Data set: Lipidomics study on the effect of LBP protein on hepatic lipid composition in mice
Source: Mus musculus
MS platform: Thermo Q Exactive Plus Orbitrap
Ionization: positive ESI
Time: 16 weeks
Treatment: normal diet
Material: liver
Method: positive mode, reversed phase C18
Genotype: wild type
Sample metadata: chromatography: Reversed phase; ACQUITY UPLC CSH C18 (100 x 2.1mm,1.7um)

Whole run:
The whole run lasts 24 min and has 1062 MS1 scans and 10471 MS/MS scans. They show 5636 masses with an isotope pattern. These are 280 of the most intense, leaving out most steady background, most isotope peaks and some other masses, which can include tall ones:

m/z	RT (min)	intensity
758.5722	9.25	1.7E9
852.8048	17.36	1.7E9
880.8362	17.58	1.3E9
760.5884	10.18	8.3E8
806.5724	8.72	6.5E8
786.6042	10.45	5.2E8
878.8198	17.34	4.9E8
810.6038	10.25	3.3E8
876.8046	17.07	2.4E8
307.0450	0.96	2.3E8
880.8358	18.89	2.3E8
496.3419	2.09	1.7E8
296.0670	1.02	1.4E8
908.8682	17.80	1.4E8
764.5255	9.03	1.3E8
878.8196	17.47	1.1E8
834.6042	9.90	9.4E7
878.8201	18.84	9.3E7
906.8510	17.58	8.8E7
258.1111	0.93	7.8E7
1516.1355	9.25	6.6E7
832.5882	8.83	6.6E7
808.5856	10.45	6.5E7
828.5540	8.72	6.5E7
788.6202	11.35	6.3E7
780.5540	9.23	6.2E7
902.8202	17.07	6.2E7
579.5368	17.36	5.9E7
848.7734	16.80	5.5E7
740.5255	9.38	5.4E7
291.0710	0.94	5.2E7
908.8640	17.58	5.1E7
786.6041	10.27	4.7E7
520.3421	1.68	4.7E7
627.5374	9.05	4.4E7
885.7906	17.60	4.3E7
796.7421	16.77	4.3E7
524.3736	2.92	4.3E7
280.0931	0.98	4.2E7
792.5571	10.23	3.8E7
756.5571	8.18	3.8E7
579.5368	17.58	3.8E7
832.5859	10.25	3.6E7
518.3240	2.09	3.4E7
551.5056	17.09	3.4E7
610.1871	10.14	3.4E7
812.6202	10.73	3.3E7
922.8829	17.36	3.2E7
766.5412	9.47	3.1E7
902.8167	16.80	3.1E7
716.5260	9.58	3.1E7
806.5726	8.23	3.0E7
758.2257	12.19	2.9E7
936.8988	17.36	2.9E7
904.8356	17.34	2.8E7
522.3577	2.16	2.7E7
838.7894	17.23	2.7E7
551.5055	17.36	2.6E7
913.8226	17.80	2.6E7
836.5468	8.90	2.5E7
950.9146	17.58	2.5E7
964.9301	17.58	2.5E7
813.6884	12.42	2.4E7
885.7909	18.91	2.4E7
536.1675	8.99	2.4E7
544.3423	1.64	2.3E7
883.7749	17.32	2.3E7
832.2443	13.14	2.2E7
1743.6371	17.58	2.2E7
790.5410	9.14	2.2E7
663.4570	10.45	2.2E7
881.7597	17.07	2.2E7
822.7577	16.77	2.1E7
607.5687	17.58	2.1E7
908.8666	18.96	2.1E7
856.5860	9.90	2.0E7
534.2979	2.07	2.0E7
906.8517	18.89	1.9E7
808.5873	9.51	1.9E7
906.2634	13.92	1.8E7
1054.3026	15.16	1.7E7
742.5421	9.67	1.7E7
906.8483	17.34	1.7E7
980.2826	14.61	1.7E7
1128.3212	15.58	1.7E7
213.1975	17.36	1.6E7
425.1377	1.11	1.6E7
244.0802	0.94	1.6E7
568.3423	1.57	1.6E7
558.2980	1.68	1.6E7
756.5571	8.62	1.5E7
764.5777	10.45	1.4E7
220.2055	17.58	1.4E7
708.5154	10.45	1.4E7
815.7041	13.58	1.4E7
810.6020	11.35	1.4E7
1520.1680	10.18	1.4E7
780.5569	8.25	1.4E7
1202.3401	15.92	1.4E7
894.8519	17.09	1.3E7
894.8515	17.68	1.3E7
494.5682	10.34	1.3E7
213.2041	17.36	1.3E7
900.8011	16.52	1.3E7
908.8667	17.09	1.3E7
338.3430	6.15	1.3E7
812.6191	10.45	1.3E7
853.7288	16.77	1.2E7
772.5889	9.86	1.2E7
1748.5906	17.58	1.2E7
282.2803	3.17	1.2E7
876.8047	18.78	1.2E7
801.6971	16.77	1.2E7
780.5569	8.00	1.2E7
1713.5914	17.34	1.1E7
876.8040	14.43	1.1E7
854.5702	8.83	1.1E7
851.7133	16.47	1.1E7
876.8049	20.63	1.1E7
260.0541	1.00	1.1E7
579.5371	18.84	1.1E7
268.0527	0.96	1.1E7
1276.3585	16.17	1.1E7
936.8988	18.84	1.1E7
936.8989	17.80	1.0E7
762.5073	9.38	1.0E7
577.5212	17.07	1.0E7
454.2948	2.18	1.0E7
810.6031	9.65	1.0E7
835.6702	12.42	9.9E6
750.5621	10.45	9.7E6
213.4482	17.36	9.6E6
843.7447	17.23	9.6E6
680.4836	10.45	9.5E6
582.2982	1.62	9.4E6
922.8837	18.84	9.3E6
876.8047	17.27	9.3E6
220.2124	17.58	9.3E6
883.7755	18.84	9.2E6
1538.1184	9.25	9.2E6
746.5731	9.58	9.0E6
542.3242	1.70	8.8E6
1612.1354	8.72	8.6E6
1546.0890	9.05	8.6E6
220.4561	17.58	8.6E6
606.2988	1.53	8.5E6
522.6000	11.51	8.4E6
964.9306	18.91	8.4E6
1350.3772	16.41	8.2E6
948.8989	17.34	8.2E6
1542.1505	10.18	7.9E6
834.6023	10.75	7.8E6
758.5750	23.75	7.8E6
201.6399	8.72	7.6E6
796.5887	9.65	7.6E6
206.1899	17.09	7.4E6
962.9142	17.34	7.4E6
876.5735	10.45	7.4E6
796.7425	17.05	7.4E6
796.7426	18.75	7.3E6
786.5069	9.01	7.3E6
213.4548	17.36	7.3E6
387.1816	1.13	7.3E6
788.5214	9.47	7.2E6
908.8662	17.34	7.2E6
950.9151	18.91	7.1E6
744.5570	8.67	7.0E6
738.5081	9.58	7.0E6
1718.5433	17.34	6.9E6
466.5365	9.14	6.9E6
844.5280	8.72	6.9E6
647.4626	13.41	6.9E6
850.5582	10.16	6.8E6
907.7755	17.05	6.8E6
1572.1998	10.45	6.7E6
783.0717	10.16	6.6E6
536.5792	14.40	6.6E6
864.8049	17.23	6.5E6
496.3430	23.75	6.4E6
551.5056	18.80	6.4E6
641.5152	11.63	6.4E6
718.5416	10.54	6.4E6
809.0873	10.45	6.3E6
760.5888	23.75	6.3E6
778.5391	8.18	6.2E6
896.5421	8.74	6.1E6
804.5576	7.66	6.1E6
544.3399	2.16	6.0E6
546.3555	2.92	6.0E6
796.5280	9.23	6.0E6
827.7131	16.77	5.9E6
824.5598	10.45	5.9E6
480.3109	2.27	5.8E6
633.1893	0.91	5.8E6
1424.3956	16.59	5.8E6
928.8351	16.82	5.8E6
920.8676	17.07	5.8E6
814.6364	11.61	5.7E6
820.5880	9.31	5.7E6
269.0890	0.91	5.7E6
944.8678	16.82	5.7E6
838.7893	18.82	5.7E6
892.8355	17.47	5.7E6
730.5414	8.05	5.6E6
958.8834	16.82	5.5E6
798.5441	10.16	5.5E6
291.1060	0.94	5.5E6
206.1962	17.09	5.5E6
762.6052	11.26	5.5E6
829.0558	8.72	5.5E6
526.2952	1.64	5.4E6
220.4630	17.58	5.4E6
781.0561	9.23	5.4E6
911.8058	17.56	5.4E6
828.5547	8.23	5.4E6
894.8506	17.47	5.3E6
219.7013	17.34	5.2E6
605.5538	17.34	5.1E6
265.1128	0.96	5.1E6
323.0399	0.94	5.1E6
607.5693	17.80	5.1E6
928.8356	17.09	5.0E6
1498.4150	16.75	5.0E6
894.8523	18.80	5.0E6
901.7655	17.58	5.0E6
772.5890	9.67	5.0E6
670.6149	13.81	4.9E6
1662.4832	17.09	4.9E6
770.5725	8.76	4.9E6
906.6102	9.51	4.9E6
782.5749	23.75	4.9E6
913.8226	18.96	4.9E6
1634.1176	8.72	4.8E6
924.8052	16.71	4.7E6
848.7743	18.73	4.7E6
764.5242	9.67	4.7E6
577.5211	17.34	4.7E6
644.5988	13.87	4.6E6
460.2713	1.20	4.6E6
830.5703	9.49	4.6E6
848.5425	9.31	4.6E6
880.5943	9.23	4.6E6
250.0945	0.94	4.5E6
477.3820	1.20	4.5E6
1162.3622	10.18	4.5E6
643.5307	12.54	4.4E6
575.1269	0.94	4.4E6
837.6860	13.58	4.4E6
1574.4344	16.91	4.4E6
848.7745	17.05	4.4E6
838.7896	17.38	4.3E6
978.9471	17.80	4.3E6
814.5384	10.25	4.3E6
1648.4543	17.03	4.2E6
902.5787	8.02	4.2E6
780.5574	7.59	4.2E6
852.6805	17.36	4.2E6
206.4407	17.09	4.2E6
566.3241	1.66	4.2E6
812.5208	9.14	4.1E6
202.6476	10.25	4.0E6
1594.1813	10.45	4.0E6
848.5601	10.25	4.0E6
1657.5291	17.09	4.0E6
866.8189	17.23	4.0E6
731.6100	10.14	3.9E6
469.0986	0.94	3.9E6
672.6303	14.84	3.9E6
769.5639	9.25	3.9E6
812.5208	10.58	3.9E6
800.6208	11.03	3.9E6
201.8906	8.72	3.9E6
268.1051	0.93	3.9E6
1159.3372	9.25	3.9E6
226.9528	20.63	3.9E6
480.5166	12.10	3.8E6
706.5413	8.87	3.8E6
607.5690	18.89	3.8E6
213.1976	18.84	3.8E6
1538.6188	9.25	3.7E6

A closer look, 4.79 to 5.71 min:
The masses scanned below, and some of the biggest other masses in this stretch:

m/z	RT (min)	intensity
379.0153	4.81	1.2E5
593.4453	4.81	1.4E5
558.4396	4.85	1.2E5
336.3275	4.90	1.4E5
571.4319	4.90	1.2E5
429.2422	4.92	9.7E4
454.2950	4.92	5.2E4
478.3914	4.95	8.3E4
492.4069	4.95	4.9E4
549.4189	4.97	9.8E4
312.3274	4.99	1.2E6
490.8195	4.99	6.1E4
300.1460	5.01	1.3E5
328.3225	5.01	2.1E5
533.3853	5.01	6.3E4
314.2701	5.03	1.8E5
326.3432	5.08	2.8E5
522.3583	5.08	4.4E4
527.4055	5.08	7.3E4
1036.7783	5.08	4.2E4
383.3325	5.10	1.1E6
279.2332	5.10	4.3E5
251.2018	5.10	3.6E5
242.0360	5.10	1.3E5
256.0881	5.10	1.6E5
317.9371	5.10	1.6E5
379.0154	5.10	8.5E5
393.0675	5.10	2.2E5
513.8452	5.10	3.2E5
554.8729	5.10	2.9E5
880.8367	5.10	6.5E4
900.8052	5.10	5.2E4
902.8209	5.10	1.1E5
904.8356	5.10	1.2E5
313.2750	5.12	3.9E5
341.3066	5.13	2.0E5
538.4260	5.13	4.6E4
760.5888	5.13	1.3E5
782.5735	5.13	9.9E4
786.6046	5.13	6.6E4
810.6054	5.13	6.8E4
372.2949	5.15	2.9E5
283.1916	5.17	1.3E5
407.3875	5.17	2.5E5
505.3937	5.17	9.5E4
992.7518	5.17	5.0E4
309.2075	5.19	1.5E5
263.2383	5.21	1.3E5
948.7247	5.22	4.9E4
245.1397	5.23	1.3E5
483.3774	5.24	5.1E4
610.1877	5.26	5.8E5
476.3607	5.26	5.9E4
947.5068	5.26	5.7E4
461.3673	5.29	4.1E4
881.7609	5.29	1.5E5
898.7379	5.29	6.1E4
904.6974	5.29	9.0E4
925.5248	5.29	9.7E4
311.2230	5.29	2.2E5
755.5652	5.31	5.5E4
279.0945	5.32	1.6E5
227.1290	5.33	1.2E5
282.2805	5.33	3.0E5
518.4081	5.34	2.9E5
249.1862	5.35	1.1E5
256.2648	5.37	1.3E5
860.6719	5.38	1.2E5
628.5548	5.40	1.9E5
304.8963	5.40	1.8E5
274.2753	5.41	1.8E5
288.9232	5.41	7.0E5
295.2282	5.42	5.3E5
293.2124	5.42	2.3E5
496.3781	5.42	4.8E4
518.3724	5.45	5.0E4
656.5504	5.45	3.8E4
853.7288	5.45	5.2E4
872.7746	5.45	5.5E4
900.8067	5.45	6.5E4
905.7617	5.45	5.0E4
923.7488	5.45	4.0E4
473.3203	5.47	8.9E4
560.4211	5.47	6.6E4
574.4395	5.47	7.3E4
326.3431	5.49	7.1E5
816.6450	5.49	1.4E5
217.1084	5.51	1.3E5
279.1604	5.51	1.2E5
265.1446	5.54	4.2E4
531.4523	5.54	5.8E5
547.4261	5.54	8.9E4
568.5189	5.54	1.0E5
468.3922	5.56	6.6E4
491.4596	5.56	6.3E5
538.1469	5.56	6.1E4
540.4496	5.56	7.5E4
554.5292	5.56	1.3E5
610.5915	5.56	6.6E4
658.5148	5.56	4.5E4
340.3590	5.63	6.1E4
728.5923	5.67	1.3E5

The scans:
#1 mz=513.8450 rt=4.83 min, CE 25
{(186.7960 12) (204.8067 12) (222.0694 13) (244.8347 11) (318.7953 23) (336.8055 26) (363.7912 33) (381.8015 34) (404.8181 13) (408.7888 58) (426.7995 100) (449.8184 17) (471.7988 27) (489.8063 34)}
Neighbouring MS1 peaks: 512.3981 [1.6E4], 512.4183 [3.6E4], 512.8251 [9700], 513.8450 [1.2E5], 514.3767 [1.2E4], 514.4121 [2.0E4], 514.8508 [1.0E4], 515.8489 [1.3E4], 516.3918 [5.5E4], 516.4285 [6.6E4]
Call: Likely inorganic or metal-containing ion.

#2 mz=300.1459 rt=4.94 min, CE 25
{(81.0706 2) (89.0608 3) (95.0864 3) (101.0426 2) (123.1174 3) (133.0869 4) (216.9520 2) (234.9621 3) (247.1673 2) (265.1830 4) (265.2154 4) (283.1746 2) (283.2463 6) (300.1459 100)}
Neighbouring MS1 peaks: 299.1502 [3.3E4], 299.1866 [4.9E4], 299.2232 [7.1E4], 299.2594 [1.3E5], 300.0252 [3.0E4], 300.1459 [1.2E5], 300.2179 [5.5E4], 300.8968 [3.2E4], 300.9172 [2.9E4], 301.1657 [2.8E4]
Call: Best ion formula, uncertain: C14H22NO6+. This spectrum alone may not be enough to confirm it. The spectrum may be mixed.

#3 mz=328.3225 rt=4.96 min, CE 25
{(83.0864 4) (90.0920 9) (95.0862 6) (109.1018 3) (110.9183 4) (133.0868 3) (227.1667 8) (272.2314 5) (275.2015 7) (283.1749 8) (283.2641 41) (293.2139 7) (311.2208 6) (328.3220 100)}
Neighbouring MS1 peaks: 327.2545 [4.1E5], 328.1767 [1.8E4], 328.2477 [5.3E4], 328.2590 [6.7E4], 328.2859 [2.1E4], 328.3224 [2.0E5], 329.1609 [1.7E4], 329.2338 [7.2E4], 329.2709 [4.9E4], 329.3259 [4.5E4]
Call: Best ion formula, uncertain: C20H42NO2+. This ion alone may not settle the call.

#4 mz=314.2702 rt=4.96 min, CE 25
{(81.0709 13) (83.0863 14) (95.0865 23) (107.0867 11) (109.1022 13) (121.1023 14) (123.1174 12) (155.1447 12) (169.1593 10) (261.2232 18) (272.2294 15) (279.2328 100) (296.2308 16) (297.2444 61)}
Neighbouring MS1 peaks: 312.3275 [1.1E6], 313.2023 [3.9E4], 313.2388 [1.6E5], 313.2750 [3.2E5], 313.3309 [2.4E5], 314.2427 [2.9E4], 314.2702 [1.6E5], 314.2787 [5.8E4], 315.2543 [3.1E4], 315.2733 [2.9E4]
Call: Precursor loses NH3 to 297.2444. Fragments with one fitting formula: 155.1447 C10H19O+, 123.1174 C9H15+, 109.1022 C8H13+, 107.0867 C8H11+, 95.0865 C7H11+, 83.0863 C6H11+, 81.0709 C6H9+. The spectrum may be mixed.

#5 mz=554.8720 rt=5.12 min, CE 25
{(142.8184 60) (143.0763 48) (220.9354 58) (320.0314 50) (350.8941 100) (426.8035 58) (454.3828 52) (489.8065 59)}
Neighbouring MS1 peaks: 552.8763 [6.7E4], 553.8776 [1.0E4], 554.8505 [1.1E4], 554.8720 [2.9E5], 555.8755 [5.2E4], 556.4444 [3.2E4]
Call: Likely inorganic or metal-containing ion.

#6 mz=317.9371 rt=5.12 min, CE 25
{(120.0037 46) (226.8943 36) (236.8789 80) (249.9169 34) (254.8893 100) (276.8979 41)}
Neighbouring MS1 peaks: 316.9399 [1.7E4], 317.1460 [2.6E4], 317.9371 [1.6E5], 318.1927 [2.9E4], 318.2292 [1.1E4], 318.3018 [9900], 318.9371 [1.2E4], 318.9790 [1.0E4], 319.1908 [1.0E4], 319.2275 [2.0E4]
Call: Likely inorganic or metal-containing ion.

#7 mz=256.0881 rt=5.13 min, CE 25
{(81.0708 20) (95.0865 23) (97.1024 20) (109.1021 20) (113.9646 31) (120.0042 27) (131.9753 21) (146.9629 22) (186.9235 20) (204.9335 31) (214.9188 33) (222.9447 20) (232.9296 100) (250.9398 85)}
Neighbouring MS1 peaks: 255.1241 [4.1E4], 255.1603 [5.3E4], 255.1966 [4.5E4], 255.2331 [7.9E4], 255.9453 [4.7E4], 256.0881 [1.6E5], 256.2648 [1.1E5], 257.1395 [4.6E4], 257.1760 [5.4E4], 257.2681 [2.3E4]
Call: Fragments with one fitting formula: 97.1024 C7H13+. The spectrum may be mixed.

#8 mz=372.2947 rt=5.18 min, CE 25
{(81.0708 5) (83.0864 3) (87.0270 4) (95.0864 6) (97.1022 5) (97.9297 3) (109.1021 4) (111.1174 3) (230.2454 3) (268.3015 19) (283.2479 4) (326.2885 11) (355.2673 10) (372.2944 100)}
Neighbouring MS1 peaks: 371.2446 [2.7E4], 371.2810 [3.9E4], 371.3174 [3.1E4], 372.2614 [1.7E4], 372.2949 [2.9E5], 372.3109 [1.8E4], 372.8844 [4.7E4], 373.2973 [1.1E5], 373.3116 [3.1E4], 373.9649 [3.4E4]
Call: Likely formula C21H41NO2S ([M+H]+, ion C21H42NO2S+). Likely class: Carboxylic acids and derivatives.
Ranked candidates for C21H41NO2S [M+H]+:
CCCCCCCCCCCCCCCCCC1NC(C(=O)O)CS1 (in silico): 22%
none of these: 78%
Peak assignments:
372.2944 C21H42NO2S+ precursor
283.2479 C18H35S+ (loss of C3H7NO2)
268.3015 C18H38N+
111.1174 C8H15+
109.1021 C8H13+
97.1022 C7H13+
95.0864 C7H11+
87.0270 C4H7S+
83.0864 C6H11+
81.0708 C6H9+

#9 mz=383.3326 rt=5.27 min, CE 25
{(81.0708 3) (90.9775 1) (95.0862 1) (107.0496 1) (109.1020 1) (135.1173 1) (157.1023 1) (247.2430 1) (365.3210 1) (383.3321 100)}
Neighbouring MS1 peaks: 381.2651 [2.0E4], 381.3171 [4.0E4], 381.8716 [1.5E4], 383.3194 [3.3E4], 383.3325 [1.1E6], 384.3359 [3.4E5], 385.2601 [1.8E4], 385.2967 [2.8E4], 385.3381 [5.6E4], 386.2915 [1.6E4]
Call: [M+H]+ of C27H42O; best candidate, uncertain: 3,5-cholestadien-7-one, CC(C)CCCC(C)C1CCC2C3C(=O)C=C4C=CCCC4(C)C3CCC12C.
Ranked candidates:
3,5-cholestadien-7-one, CC(C)CCCC(C)C1CCC2C3C(=O)C=C4C=CCCC4(C)C3CCC12C as [M+H]+: 51%
CC(C)CCCC(C)C1CCC2C3=CC=C4CC(=O)CCC4(C)C3CCC21C as [M+H]+: 13%
7-Oxocholesterol, CC(C)CCCC(C)C1CCC2C3C(=O)C=C4CC(O)CCC4(C)C3CCC12C as [M+H-H2O]+: 4%
CC(C)CCCC(C)C1CCC2C3C(C=O)=C4C=CCCC4(C)C3CCC12C as [M+H]+: 4%
none of these: 28%
Peak assignments:
383.3321 C27H43O+ precursor
157.1023 C12H13+
135.1173 C10H15+
109.1020 C8H13+
107.0496 C7H7O+
95.0862 C7H11+
81.0708 C6H9+

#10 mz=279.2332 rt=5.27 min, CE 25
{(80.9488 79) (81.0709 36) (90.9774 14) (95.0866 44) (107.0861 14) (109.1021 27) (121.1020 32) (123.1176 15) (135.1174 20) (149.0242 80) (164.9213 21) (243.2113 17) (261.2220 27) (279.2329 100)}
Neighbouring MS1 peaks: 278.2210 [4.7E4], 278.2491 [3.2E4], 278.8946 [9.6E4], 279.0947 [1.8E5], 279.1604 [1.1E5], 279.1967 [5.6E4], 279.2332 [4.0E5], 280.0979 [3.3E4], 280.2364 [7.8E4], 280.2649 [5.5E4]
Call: Ion formula C18H31O2+; adduct and structure open. Likely class: Fatty Acyls. The spectrum may be mixed.
Peak assignments:
279.2329 C18H31O2+ precursor
135.1174 C10H15+
123.1176 C9H15+
121.1020 C9H13+
109.1021 C8H13+
107.0861 C8H11+
95.0866 C7H11+
81.0709 C6H9+

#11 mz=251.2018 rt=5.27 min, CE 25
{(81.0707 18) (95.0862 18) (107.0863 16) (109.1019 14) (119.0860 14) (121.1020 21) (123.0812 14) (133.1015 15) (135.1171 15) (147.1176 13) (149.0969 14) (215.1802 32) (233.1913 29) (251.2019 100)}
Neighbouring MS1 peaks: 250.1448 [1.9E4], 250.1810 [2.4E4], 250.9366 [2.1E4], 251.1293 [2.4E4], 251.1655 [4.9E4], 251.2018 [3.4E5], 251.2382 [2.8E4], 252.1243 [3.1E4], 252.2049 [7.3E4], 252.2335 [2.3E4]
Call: Ion formula C16H27O2+; adduct and structure open.
Peak assignments:
251.2019 C16H27O2+ precursor
233.1913 C16H25O+ (loss of H2O)
149.0969 C10H13O+
147.1176 C11H15+
135.1171 C10H15+
133.1015 C10H13+
123.0812 C8H11O+
121.1020 C9H13+
119.0860 C9H11+
109.1019 C8H13+
107.0863 C8H11+
95.0862 C7H11+
81.0707 C6H9+

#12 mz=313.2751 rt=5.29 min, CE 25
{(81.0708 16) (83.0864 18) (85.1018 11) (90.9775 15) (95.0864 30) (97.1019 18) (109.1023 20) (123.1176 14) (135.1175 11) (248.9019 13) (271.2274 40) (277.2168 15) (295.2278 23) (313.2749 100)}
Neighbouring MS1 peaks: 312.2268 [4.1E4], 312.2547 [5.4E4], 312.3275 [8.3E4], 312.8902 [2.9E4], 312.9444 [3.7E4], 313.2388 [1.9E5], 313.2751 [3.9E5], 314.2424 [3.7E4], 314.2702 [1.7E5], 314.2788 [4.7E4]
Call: Ion formula C19H37O3+; adduct and structure open. May be an in-source fragment.
Peak assignments:
313.2749 C19H37O3+ precursor
135.1175 C10H15+
123.1176 C9H15+
109.1023 C8H13+
97.1019 C7H13+
95.0864 C7H11+
85.1018 C6H13+
83.0864 C6H11+
81.0708 C6H9+

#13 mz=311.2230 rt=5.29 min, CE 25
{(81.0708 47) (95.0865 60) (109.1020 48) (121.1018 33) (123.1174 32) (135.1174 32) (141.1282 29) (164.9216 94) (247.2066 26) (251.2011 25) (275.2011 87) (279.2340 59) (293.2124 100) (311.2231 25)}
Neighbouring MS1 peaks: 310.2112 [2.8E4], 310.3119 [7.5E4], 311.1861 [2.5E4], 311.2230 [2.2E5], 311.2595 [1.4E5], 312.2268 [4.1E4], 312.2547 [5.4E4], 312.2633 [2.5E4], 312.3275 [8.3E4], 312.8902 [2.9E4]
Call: Ion formula C18H31O4+; adduct and structure open. The spectrum may be mixed.

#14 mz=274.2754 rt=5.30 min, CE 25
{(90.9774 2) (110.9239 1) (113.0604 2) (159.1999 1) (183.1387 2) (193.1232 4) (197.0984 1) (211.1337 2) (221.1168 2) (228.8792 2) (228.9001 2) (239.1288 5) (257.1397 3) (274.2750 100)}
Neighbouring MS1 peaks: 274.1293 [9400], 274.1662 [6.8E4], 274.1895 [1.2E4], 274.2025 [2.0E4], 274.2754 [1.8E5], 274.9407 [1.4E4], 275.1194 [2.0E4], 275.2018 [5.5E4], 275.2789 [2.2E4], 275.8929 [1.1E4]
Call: Best ion formula, uncertain: C16H36NO2+.

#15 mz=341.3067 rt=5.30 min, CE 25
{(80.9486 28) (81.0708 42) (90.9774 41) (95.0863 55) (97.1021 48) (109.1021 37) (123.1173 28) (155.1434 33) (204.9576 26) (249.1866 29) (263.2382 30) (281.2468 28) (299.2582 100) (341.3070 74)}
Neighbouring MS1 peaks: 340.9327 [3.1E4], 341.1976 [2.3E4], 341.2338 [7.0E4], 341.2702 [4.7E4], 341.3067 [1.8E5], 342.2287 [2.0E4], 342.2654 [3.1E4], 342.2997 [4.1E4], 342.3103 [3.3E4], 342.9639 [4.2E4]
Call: Likely formula C21H40O3 ([M+H]+, ion C21H41O3+).
Peak assignments:
341.3070 C21H41O3+ precursor
155.1434 C10H19O+
123.1173 C9H15+
109.1021 C8H13+
97.1021 C7H13+
95.0863 C7H11+
81.0708 C6H9+

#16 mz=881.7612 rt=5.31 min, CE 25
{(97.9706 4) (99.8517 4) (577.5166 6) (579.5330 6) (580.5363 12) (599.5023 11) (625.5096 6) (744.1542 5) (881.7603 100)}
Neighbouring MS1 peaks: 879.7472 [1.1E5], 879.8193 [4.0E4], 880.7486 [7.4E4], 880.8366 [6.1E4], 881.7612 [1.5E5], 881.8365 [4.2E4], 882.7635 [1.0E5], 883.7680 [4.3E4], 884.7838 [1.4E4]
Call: Ion formula C55H102NaO6+; adduct and structure open. This scan alone may not settle the call.

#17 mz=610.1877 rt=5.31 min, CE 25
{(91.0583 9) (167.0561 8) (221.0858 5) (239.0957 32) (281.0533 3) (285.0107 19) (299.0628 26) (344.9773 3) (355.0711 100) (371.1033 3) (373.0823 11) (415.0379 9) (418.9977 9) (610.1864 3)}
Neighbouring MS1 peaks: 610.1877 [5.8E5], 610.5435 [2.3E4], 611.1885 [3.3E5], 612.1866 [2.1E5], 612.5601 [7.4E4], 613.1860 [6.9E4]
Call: Likely siloxane background ion.

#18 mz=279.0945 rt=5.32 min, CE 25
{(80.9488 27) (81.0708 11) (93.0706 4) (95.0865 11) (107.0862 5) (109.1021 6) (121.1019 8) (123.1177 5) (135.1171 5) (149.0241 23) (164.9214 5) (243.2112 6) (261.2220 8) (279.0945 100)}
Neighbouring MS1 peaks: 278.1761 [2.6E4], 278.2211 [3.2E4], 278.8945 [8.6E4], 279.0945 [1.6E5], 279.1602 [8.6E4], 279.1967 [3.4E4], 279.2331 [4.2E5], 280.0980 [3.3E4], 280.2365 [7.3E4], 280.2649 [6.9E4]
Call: Best ion formula, uncertain: C18H16OP+. This spectrum alone may not be enough to confirm it. The spectrum may be mixed.

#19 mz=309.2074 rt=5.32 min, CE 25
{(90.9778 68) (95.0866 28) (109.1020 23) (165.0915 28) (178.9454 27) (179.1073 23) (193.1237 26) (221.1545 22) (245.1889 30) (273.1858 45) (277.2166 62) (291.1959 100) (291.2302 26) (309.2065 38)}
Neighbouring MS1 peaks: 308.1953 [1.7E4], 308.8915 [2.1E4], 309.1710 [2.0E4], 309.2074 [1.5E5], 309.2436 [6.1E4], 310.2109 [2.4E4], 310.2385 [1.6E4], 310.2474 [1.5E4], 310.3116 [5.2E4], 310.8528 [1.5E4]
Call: Best ion formula, uncertain: C18H29O4+. This spectrum alone may not be enough to confirm it.

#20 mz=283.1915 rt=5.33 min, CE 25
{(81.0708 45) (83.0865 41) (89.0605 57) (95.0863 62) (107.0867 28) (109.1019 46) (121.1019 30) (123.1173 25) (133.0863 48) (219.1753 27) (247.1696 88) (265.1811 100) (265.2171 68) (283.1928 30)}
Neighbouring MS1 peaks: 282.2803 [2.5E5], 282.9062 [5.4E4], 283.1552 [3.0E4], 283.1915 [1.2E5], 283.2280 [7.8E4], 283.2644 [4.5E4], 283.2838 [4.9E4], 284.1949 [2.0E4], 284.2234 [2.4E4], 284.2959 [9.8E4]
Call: Likely formula C16H26O4 ([M+H]+, ion C16H27O4+). The spectrum may be mixed.
Peak assignments:
283.1928 C16H27O4+ precursor
219.1753 C15H23O+ (loss of CH2O2 + H2O)
123.1173 C9H15+
121.1019 C9H13+
109.1019 C8H13+
107.0867 C8H11+
95.0863 C7H11+
83.0865 C6H11+
81.0708 C6H9+

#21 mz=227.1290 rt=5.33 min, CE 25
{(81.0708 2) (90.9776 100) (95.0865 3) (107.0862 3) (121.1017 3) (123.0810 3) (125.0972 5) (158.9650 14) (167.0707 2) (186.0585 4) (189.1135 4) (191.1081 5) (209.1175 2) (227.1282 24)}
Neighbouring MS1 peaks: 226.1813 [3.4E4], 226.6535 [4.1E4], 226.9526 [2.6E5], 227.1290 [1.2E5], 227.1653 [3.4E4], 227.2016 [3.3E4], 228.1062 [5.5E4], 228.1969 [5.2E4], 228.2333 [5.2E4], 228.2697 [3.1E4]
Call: Best ion formula, uncertain: C12H19O4+. May be an in-source fragment. Some main peaks are unassigned, so the spectrum may be mixed. The spectrum may be mixed.

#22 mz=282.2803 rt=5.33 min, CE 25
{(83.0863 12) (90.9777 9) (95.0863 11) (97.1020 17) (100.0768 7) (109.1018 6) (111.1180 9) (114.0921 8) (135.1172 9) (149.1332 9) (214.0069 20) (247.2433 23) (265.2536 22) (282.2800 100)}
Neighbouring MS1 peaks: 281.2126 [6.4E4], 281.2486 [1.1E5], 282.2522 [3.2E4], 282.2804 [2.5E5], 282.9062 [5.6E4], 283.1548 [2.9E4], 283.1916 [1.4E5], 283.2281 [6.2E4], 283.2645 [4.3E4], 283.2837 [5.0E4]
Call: Ion formula C18H36NO+; adduct and structure open.
Peak assignments:
282.2800 C18H36NO+ precursor
247.2433 C18H31+ (loss of H2O + NH3)
149.1332 C11H17+
135.1172 C10H15+
114.0921 C6H12NO+
111.1180 C8H15+
109.1018 C8H13+
100.0768 C5H10NO+
97.1020 C7H13+
95.0863 C7H11+
83.0863 C6H11+

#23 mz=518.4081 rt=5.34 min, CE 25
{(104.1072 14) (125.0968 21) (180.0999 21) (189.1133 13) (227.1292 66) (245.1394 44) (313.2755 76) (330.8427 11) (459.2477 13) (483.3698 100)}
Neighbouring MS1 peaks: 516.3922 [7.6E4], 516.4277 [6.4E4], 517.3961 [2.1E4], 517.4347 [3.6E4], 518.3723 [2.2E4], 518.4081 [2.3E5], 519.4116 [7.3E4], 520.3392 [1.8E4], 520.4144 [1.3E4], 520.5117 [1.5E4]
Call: Ion formula C28H56NO7+; adduct and structure open.
Peak assignments:
313.2755 C19H37O3+
227.1292 C12H19O4+
189.1133 C9H17O4+
125.0968 C8H13O+

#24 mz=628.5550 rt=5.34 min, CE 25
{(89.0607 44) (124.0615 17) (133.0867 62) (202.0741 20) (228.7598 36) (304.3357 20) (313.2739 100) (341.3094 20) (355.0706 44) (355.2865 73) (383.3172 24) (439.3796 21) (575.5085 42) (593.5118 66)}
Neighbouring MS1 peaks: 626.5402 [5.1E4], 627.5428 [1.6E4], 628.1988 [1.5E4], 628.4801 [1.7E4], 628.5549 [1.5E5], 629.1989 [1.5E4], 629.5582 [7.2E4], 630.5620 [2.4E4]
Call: Ion formula C37H74NO6+; adduct and structure open. This scan alone may not settle the call.

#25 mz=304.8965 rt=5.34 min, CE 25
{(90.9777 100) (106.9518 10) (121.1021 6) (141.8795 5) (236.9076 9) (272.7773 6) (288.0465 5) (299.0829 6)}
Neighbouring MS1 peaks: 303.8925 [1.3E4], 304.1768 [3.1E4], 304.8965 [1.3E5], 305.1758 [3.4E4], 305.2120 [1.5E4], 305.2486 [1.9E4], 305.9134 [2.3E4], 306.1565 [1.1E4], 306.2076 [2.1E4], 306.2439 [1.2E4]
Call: Likely inorganic or metal-containing ion. This scan alone may not settle the call.

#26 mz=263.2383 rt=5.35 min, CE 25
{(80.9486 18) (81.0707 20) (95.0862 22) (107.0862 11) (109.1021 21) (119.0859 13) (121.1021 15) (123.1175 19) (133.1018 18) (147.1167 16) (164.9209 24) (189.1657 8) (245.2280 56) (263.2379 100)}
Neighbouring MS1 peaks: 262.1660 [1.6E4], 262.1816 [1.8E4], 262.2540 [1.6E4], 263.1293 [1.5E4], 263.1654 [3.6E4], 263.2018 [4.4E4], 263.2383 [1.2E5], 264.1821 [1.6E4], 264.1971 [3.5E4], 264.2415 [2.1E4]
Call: A weak lead: FA 18:2, C18H32O2, [M+H-H2O]+.
Peak assignments:
263.2379 C18H31O+ precursor
245.2280 C18H29+ (loss of H2O)
189.1657 C14H21+ (loss of C4H10O)
133.1018 C10H13+
123.1175 C9H15+
121.1021 C9H13+
119.0859 C9H11+
109.1021 C8H13+
107.0862 C8H11+
95.0862 C7H11+
81.0707 C6H9+

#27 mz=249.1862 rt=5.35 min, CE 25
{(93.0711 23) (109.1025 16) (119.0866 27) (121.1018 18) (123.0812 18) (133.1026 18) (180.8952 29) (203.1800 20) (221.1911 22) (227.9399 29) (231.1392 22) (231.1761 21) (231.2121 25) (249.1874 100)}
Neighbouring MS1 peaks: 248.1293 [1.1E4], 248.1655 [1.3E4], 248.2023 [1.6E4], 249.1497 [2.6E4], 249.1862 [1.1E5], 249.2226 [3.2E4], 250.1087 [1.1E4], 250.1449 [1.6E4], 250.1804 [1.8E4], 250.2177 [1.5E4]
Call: Best ion formula, uncertain: C16H25O2+.
Ranked candidates for C16H24O2 [M+H]+:
C=C1C(OC=O)CC2C3C(C(C)C)CCC2(C)C13: 10%
C=C(C)CCCC1(C)OC(=O)C12CC=C(C)CC2: 4%
none of these: 86%
Peak assignments:
249.1874 C16H25O2+ precursor
231.1761 C16H23O+ (loss of H2O)
221.1911 C15H25O+ (loss of CO)
133.1026 C10H13+
123.0812 C8H11O+
121.1018 C9H13+
119.0866 C9H11+
109.1025 C8H13+
93.0711 C7H9+

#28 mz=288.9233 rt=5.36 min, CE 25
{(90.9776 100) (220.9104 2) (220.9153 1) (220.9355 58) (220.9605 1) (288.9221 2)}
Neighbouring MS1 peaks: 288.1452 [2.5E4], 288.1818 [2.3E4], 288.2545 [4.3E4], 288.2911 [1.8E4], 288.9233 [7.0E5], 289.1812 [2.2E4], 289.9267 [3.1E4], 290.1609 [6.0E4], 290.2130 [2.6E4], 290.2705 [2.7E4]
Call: Likely inorganic or metal-containing ion.

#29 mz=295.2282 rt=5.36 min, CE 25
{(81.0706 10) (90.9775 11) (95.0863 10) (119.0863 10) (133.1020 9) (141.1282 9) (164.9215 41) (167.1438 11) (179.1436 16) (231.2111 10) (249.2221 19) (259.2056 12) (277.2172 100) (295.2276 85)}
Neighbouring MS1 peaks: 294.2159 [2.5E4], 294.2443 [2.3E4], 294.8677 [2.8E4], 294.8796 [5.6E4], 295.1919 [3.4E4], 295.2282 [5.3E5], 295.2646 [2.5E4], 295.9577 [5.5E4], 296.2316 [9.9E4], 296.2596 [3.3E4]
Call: Ion formula C18H31O3+; adduct and structure open.

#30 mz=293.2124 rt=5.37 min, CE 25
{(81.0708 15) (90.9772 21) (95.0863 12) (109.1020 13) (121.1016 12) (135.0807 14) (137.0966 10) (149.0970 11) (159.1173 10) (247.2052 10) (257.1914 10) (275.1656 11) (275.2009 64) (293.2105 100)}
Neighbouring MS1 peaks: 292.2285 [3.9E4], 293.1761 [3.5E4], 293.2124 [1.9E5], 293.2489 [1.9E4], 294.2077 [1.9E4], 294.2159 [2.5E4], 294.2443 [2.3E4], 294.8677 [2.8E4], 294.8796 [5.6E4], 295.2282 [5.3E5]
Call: Precursor loses 2 H2O to 257.1914. Fragments with one fitting formula: 149.0970 C10H13O+, 109.1020 C8H13+, 95.0863 C7H11+, 81.0708 C6H9+.

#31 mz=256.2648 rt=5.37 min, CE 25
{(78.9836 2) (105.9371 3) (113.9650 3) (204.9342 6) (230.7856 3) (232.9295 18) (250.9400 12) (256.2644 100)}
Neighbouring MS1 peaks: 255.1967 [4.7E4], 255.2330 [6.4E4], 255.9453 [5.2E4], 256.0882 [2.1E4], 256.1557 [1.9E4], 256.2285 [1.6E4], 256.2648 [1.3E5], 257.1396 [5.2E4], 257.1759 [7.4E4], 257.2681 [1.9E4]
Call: Likely inorganic or metal-containing ion. The spectrum may be mixed.

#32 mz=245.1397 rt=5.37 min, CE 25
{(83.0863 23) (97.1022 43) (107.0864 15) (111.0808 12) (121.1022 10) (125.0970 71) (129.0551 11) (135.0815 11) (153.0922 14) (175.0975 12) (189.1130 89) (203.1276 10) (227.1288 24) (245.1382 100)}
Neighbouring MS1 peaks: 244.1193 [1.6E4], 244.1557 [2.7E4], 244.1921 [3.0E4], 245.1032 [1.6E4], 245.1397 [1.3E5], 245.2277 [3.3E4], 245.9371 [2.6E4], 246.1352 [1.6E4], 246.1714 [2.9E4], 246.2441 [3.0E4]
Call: Precursor loses C6H10O5 to 83.0863. Fragments with one fitting formula: 125.0970 C8H13O+, 121.1022 C9H13+, 107.0864 C8H11+, 97.1022 C7H13+, 83.0863 C6H11+.

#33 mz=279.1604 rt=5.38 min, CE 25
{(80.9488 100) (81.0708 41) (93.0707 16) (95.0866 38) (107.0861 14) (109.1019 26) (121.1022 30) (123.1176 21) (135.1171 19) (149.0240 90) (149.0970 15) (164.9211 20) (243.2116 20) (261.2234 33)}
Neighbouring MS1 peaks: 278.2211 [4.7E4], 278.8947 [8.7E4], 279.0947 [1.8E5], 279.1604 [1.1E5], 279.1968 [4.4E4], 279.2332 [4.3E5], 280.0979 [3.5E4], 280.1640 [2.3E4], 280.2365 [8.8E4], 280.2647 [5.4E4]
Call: Ion formula C16H23O4+; adduct and structure open. The spectrum may be mixed.
Peak assignments:
149.0970 C10H13O+
149.0240 C8H5O3+
135.1171 C10H15+
123.1176 C9H15+
121.1022 C9H13+
109.1019 C8H13+
107.0861 C8H11+
95.0866 C7H11+
93.0707 C7H9+
81.0708 C6H9+

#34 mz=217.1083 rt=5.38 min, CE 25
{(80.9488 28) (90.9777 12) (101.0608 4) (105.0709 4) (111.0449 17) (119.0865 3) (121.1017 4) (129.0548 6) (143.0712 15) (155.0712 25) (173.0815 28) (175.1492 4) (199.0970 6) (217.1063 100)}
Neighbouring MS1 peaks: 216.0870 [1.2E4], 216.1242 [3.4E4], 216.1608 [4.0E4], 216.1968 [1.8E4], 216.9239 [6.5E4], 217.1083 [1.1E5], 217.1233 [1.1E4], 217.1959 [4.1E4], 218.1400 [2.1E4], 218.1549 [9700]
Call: Fragments with one fitting formula: 155.0712 C8H11O3+, 143.0712 C7H11O3+, 111.0449 C6H7O2+, 101.0608 C5H9O2+. The spectrum may be mixed.

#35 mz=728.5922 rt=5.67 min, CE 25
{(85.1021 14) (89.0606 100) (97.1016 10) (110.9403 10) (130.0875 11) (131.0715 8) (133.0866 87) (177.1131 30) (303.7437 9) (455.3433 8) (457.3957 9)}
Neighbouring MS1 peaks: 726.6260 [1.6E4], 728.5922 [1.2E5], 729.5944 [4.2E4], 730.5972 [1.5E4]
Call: Likely formula C38H78O11 ([M+NH4]+, ion C38H82NO11+).
Ranked candidates for C38H78O11 [M+NH4]+:
CCCCCCCCCCCCCCCCCCOCCOCCOCCOCCOCCOCCOCCOCCOCCOCCO: 52%
none of these: 48%
Peak assignments:
131.0715 C6H11O3+
97.1016 C7H13+
85.1021 C6H13+

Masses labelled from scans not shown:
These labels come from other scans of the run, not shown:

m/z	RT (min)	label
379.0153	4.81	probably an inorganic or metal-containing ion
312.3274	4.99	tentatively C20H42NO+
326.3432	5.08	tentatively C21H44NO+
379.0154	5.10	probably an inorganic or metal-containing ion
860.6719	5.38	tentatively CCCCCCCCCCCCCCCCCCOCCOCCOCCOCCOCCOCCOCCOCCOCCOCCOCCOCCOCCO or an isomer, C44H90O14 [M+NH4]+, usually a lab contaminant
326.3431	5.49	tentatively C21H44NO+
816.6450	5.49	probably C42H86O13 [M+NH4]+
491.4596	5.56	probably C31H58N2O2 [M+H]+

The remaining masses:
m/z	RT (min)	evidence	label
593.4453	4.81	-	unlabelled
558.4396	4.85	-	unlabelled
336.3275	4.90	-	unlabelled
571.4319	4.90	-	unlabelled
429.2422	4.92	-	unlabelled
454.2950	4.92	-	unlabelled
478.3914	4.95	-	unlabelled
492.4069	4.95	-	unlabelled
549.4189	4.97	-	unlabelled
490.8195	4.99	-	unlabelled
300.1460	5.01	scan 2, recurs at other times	tentatively C14H22NO6+ (the spectrum may be mixed) (perhaps background, or a peak's tail)
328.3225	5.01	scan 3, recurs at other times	tentatively C20H42NO2+ (perhaps background, or a peak's tail)
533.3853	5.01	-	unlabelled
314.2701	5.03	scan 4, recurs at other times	unlabelled (perhaps background, or a peak's tail)
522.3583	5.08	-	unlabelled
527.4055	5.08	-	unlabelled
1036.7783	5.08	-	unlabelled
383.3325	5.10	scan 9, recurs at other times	tentatively 3,5-cholestadien-7-one, C27H42O [M+H]+ (perhaps background, or a peak's tail)
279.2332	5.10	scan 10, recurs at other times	C18H31O2+ (the spectrum may be mixed) (perhaps background, or a peak's tail)
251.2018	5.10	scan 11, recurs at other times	C16H27O2+ (perhaps background, or a peak's tail)
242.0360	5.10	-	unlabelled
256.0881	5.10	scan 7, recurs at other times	unlabelled (perhaps background, or a peak's tail)
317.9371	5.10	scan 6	probably an inorganic or metal-containing ion
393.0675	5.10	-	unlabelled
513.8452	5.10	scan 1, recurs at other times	probably an inorganic or metal-containing ion (perhaps background, or a peak's tail)
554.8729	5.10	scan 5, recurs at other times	probably an inorganic or metal-containing ion (perhaps background, or a peak's tail)
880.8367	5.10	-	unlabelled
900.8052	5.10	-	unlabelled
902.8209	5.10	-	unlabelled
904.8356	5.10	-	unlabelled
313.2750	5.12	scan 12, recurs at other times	C19H37O3+ (perhaps background, or a peak's tail)
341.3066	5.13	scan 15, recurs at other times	probably C21H40O3 [M+H]+ (perhaps background, or a peak's tail)
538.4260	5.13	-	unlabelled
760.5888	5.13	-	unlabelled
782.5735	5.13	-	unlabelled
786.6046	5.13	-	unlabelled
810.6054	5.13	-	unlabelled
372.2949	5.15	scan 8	probably C21H41NO2S [M+H]+
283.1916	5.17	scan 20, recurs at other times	probably C16H26O4 [M+H]+ (the spectrum may be mixed) (perhaps background, or a peak's tail)
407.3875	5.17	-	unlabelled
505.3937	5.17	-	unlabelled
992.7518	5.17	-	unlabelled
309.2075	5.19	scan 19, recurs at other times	tentatively C18H29O4+ (perhaps background, or a peak's tail)
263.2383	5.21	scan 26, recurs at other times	tentatively FA 18:2, C18H32O2 [M+H-H2O]+ (perhaps background, or a peak's tail)
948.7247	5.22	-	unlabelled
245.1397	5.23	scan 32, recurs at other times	unlabelled (perhaps background, or a peak's tail)
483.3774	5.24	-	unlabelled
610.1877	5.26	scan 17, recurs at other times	probably a siloxane background ion (perhaps background, or a peak's tail)
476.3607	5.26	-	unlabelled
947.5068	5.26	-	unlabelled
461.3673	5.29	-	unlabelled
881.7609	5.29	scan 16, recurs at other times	probably C55H102NaO6+ (perhaps background, or a peak's tail)
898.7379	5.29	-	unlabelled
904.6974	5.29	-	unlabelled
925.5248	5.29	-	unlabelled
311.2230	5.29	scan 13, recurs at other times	probably C18H31O4+ (the spectrum may be mixed) (perhaps background, or a peak's tail)
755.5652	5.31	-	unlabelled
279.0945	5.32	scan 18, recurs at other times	tentatively C18H16OP+ (the spectrum may be mixed) (perhaps background, or a peak's tail)
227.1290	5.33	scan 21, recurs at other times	tentatively C12H19O4+ (the spectrum may be mixed) (perhaps background, or a peak's tail)
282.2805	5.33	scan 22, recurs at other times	C18H36NO+ (perhaps background, or a peak's tail)
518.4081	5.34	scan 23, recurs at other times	C28H56NO7+ (perhaps background, or a peak's tail)
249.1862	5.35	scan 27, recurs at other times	tentatively C16H25O2+ (perhaps background, or a peak's tail)
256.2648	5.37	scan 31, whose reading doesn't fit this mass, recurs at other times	unlabelled (perhaps background, or a peak's tail)
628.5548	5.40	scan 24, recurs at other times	probably C37H74NO6+ (perhaps background, or a peak's tail)
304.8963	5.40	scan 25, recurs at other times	probably an inorganic or metal-containing ion (perhaps background, or a peak's tail)
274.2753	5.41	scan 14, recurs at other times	tentatively C16H36NO2+ (perhaps background, or a peak's tail)
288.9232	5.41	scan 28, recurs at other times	probably an inorganic or metal-containing ion (perhaps background, or a peak's tail)
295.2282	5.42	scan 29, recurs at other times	probably C18H31O3+ (perhaps background, or a peak's tail)
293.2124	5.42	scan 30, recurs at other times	unlabelled (perhaps background, or a peak's tail)
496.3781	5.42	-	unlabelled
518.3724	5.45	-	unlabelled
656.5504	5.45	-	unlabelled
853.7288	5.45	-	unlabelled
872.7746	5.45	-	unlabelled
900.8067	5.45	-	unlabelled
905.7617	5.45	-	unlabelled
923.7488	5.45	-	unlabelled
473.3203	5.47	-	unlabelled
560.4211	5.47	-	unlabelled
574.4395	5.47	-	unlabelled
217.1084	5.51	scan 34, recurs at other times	unlabelled (perhaps background, or a peak's tail)
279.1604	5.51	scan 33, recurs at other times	C16H23O4+ (the spectrum may be mixed) (perhaps background, or a peak's tail)
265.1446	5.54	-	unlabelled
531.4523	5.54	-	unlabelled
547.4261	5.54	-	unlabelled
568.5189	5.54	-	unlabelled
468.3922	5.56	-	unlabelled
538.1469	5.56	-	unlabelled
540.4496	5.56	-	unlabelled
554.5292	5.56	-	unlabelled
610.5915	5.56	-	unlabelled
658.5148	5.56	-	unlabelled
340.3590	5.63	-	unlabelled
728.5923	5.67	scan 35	probably C38H78O11 [M+NH4]+